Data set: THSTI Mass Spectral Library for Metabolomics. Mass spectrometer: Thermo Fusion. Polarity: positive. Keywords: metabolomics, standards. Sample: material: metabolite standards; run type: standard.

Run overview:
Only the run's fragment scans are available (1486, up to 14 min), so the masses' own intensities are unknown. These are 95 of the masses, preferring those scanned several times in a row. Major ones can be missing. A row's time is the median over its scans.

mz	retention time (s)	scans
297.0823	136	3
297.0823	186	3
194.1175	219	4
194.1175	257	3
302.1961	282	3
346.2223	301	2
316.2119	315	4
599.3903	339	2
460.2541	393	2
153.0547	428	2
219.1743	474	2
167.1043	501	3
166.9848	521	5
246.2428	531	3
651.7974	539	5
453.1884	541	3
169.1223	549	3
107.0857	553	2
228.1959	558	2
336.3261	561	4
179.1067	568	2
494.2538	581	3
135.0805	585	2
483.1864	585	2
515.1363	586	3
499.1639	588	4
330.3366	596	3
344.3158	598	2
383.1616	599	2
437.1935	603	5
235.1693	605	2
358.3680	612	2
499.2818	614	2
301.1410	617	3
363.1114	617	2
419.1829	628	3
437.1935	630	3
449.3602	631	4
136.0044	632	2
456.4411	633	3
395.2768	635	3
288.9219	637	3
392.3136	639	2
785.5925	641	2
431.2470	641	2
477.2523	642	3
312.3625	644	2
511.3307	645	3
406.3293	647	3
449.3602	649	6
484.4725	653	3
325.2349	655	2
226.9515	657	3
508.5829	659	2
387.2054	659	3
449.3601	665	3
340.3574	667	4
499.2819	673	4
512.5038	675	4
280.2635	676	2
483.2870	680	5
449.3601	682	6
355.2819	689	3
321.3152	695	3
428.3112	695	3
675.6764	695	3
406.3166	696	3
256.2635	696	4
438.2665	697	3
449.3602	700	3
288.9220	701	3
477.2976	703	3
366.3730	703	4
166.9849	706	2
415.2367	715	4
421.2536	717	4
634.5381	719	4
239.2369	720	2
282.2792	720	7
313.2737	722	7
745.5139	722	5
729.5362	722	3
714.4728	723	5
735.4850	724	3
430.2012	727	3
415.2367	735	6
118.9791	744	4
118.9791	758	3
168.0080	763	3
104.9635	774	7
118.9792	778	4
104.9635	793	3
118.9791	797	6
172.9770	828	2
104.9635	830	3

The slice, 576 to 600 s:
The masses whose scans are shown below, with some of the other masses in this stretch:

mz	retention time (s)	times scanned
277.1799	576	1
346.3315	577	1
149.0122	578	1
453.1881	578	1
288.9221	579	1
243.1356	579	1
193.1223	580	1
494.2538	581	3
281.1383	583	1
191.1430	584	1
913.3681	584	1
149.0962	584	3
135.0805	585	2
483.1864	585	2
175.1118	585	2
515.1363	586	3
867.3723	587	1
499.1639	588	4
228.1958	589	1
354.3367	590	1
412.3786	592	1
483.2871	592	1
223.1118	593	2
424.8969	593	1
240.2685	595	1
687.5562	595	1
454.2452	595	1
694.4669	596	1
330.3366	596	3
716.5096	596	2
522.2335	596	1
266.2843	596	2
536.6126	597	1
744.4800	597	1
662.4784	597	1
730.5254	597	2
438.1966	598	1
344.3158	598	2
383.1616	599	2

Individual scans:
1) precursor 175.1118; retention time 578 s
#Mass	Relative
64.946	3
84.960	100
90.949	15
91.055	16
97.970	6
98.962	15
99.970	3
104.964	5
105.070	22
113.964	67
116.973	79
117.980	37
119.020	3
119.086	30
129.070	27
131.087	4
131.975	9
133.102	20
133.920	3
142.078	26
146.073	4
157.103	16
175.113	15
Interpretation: Ion formula probably C12H15O+. Much of the strong signal is not assigned to this ion.

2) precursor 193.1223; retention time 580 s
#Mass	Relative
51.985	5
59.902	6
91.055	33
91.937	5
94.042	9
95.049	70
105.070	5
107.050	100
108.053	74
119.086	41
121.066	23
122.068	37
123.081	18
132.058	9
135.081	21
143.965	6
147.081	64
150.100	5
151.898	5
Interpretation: The ion is C12H17O2+. Confidence 1.00.
Assigned peaks: 91.055 = C7H7+ (C5H10O2 lost); 95.049 = C6H7O+ (C6H10O lost); 105.070 = C8H9+ (C4H8O2 lost); 107.050 = C7H7O+ (C5H10O lost); 119.086 = C9H11+ (C3H6O2 lost); 121.066 = C8H9O+ (C4H8O lost); 123.081 = C8H11O+ (C4H6O lost); 135.081 = C9H11O+ (C3H6O lost); 147.081 = C10H11O+ (C2H6O lost)

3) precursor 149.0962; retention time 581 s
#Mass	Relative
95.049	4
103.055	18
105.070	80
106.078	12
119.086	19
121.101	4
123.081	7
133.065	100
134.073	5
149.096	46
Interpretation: The ion is C10H13O+. Confidence 1.00.
Assigned peaks: 103.055 = C8H7+ (C2H6O lost); 105.070 = C8H9+ (C2H4O lost); 106.078 = C8H10+•; 119.086 = C9H11+ (CH2O lost); 121.101 = C9H13+ (CO lost); 123.081 = C8H11O+ (C2H2 lost); 133.065 = C9H9O+ (CH4 lost); 149.096 = C10H13O+ precursor

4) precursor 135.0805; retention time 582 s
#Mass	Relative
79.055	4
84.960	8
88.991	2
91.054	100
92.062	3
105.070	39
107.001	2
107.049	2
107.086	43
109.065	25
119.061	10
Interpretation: The ion is C9H11O+. Confidence 1.00.
Assigned peaks: 91.054 = C7H7+ (C2H4O lost); 105.070 = C8H9+ (CH2O lost); 107.086 = C8H11+ (CO lost); 109.065 = C7H9O+ (C2H2 lost)

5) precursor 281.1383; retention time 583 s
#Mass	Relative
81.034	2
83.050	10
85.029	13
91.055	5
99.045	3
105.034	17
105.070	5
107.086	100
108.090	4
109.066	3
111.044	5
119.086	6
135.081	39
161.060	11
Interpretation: The ion is C15H21O5+. Confidence 1.00.
Assigned peaks: 83.050 = C5H7O+ (C10H14O4 lost); 85.029 = C4H5O2+ (C11H16O3 lost); 91.055 = C7H7+ (C8H14O5 lost); 105.034 = C7H5O+ (C8H16O4 lost); 105.070 = C8H9+ (C7H12O5 lost); 107.086 = C8H11+ (C7H10O5 lost); 111.044 = C6H7O2+ (C9H14O3 lost); 119.086 = C9H11+ (C6H10O5 lost); 135.081 = C9H11O+ (C6H10O4 lost); 161.060 = C10H9O2+ (C5H12O3 lost)

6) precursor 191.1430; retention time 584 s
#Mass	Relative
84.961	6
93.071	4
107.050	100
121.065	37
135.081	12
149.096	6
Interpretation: The ion is C13H19O+. Confidence 1.00.
Assigned peaks: 93.071 = C7H9+ (C6H10O lost); 107.050 = C7H7O+ (C6H12 lost); 121.065 = C8H9O+ (C5H10 lost); 135.081 = C9H11O+ (C4H8 lost); 149.096 = C10H13O+ (C3H6 lost)

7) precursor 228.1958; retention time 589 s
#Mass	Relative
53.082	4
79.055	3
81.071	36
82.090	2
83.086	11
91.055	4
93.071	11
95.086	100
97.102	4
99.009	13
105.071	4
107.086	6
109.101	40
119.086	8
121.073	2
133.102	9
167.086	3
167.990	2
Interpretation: The ion is C13H26NO2+. Confidence 1.00.
Assigned peaks: 81.071 = C6H9+ (C7H17NO2 lost); 83.086 = C6H11+ (C7H15NO2 lost); 91.055 = C7H7+; 93.071 = C7H9+; 95.086 = C7H11+ (C6H15NO2 lost); 97.102 = C7H13+ (C6H13NO2 lost); 105.071 = C8H9+; 107.086 = C8H11+; 109.101 = C8H13+ (C5H13NO2 lost); 119.086 = C9H11+; 133.102 = C10H13+

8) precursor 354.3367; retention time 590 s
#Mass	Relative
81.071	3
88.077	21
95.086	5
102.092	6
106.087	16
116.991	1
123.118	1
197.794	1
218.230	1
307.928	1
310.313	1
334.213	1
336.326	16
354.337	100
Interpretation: The ion is C22H44NO2+. Confidence 0.99.
Assigned peaks: 81.071 = C6H9+; 88.077 = C4H10NO+; 95.086 = C7H11+; 102.092 = C5H12NO+; 106.087 = C4H12NO2+; 336.326 = C22H42NO+ (H2O lost); 354.337 = C22H44NO2+ precursor

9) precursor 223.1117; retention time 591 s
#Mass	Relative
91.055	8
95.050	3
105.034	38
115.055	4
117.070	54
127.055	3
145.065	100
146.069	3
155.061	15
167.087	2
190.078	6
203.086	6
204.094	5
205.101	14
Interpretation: C16H15O+; most likely C16H14O as [M+H]+. No structure assigned. Confidence 0.88.
Possible structures for C16H14O [M+H]+ (probability): Dypnone, CC(=CC(=O)c1ccccc1)c1ccccc1 (0.27); 2-methyl-1,3-diphenylprop-2-en-1-one, CC(=Cc1ccccc1)C(=O)c1ccccc1 (0.04); other (0.69)
Assigned peaks: 91.055 = C7H7+ (C9H8O lost); 105.034 = C7H5O+ (C9H10 lost); 117.070 = C9H9+ (C7H6O lost); 145.065 = C10H9O+ (C6H6 lost); 205.101 = C16H13+ (H2O lost)

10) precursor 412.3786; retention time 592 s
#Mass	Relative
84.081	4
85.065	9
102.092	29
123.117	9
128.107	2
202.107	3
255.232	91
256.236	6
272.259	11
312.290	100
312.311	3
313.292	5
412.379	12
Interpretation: C25H50NO3+; most likely C25H49NO3 as [M+H]+. No structure assigned. Confidence 0.90. Likely class: Fatty Acyls.
Possible structures for C25H49NO3 [M+H]+ (probability): CCCCCCCCCCCCCC(=O)OCCN1C(C)(C)CC(O)CC1(C)C (in silico) (0.18); other (0.82)
Assigned peaks: 85.065 = C5H9O+; 102.092 = C5H12NO+; 123.117 = C9H15+; 255.232 = C16H31O2+ (C9H19NO lost); 272.259 = C16H34NO2+ (C9H16O lost); 312.290 = C19H38NO2+ (C6H12O lost); 412.379 = C25H50NO3+ precursor

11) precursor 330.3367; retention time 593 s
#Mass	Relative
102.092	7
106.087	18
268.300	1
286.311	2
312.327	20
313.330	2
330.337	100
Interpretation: The ion is C20H44NO2+. Confidence 1.00. Likely class: Fatty Acyls.
Assigned peaks: 268.300 = C18H38N+ (C2H6O2 lost); 286.311 = C18H40NO+ (C2H4O lost); 312.327 = C20H42NO+ (H2O lost); 330.337 = C20H44NO2+ precursor

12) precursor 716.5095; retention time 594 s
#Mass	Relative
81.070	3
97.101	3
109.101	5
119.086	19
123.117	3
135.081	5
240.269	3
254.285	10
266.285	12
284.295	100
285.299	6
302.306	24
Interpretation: Formula candidates: C42H70NO8+, score 0.86. If right, neutral C42H69NO8, [M+H]+. Assuming C42H70NO8+: fragment formulas: 302.306 C18H40NO2+, 284.295 C18H38NO+, 266.285 C18H36N+, 254.285 C17H36N+, 135.081 C9H11O+, 119.086 C9H11+, 109.101 C8H13+. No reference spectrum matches.

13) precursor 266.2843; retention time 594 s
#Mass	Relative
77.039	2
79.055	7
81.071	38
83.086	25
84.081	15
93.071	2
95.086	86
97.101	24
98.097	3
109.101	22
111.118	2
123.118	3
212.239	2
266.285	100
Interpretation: The ion is C18H36N+. Confidence 1.00.
Assigned peaks: 79.055 = C6H7+; 81.071 = C6H9+ (C12H27N lost); 83.086 = C6H11+ (C12H25N lost); 84.081 = C5H10N+ (C13H26 lost); 95.086 = C7H11+ (C11H25N lost); 97.101 = C7H13+ (C11H23N lost); 109.101 = C8H13+ (C10H23N lost); 266.285 = C18H36N+ precursor

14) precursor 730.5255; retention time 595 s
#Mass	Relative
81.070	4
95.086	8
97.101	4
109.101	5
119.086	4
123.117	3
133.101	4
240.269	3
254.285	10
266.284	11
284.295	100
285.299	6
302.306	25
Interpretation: Formula candidates: C43H72NO8+, score 0.90. If right, neutral C43H71NO8, [M+H]+. Assuming C43H72NO8+: peaks explained: 302.306 C18H40NO2+, 284.295 C18H38NO+, 266.284 C18H36N+, 254.285 C17H36N+, 119.086 C9H11+, 109.101 C8H13+, 95.086 C7H11+. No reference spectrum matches.

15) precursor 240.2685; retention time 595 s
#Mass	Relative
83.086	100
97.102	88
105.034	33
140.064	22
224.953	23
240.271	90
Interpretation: By mass alone: 97.102 C7H13+, 83.086 C6H11+. No formula scored well. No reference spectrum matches.

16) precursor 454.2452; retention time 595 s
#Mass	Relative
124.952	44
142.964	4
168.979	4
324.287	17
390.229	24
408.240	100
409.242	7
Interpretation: Ion formula probably C24H32N5O4+. Confidence 0.79.
Assigned peaks: 390.229 = C23H28N5O+ (CH2O2 + H2O lost); 408.240 = C23H30N5O2+ (CH2O2 lost)

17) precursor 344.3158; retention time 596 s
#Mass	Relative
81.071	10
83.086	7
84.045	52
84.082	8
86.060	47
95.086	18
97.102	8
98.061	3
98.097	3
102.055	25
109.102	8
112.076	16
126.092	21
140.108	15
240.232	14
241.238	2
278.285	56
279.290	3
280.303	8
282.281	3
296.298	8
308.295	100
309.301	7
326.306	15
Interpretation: C20H42NO3+; most likely C20H41NO3 as [M+H]+. No structure assigned. Confidence 1.00.
Assigned peaks: 81.071 = C6H9+; 83.086 = C6H11+; 84.045 = C4H6NO+; 84.082 = C5H10N+; 86.060 = C4H8NO+; 95.086 = C7H11+; 97.102 = C7H13+; 102.055 = C4H8NO2+; 109.102 = C8H13+; 112.076 = C6H10NO+; 126.092 = C7H12NO+; 140.108 = C8H14NO+; 240.232 = C15H30NO+ (C5H12O2 lost); 278.285 = C19H36N+; 308.295 = C20H38NO+ (2 H2O lost); 326.306 = C20H40NO2+ (H2O lost)

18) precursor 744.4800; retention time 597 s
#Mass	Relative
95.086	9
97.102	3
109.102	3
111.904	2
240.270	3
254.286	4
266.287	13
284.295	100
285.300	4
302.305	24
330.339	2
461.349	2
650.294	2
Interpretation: Formula candidates: C39H71NO10P+, score 0.23. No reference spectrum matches.

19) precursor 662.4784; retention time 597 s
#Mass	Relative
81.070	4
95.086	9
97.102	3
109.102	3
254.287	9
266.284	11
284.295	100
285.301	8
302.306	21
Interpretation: Formula candidates: C42H64NO5+, score 0.45. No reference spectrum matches.

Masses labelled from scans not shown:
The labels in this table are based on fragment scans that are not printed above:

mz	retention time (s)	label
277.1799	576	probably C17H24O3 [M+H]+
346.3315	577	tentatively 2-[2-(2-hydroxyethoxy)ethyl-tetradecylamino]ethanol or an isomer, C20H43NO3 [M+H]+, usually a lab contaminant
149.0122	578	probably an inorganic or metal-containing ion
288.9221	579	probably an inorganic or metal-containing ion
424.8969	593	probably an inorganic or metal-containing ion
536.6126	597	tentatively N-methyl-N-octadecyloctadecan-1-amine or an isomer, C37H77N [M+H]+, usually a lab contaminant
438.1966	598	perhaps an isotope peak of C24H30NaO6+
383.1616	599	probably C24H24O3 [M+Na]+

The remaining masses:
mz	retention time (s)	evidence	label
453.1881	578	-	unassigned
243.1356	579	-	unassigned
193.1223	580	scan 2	C12H17O2+
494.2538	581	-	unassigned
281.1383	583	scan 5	C15H21O5+
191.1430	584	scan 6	C13H19O+
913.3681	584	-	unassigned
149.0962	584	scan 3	C10H13O+
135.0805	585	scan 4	C9H11O+
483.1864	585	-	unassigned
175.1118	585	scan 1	tentatively C12H15O+ (the spectrum may be mixed)
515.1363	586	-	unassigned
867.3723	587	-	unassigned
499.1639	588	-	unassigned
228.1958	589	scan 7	C13H26NO2+
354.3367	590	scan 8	C22H44NO2+
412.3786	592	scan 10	probably C25H49NO3 [M+H]+
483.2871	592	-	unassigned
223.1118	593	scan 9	probably C16H14O [M+H]+
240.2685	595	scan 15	unassigned
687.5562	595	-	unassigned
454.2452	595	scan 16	tentatively C24H32N5O4+
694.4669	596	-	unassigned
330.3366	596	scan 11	C20H44NO2+
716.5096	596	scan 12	unassigned
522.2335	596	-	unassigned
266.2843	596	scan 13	C18H36N+
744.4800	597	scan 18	unassigned
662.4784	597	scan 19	unassigned
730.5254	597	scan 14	unassigned
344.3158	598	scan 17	probably C20H41NO3 [M+H]+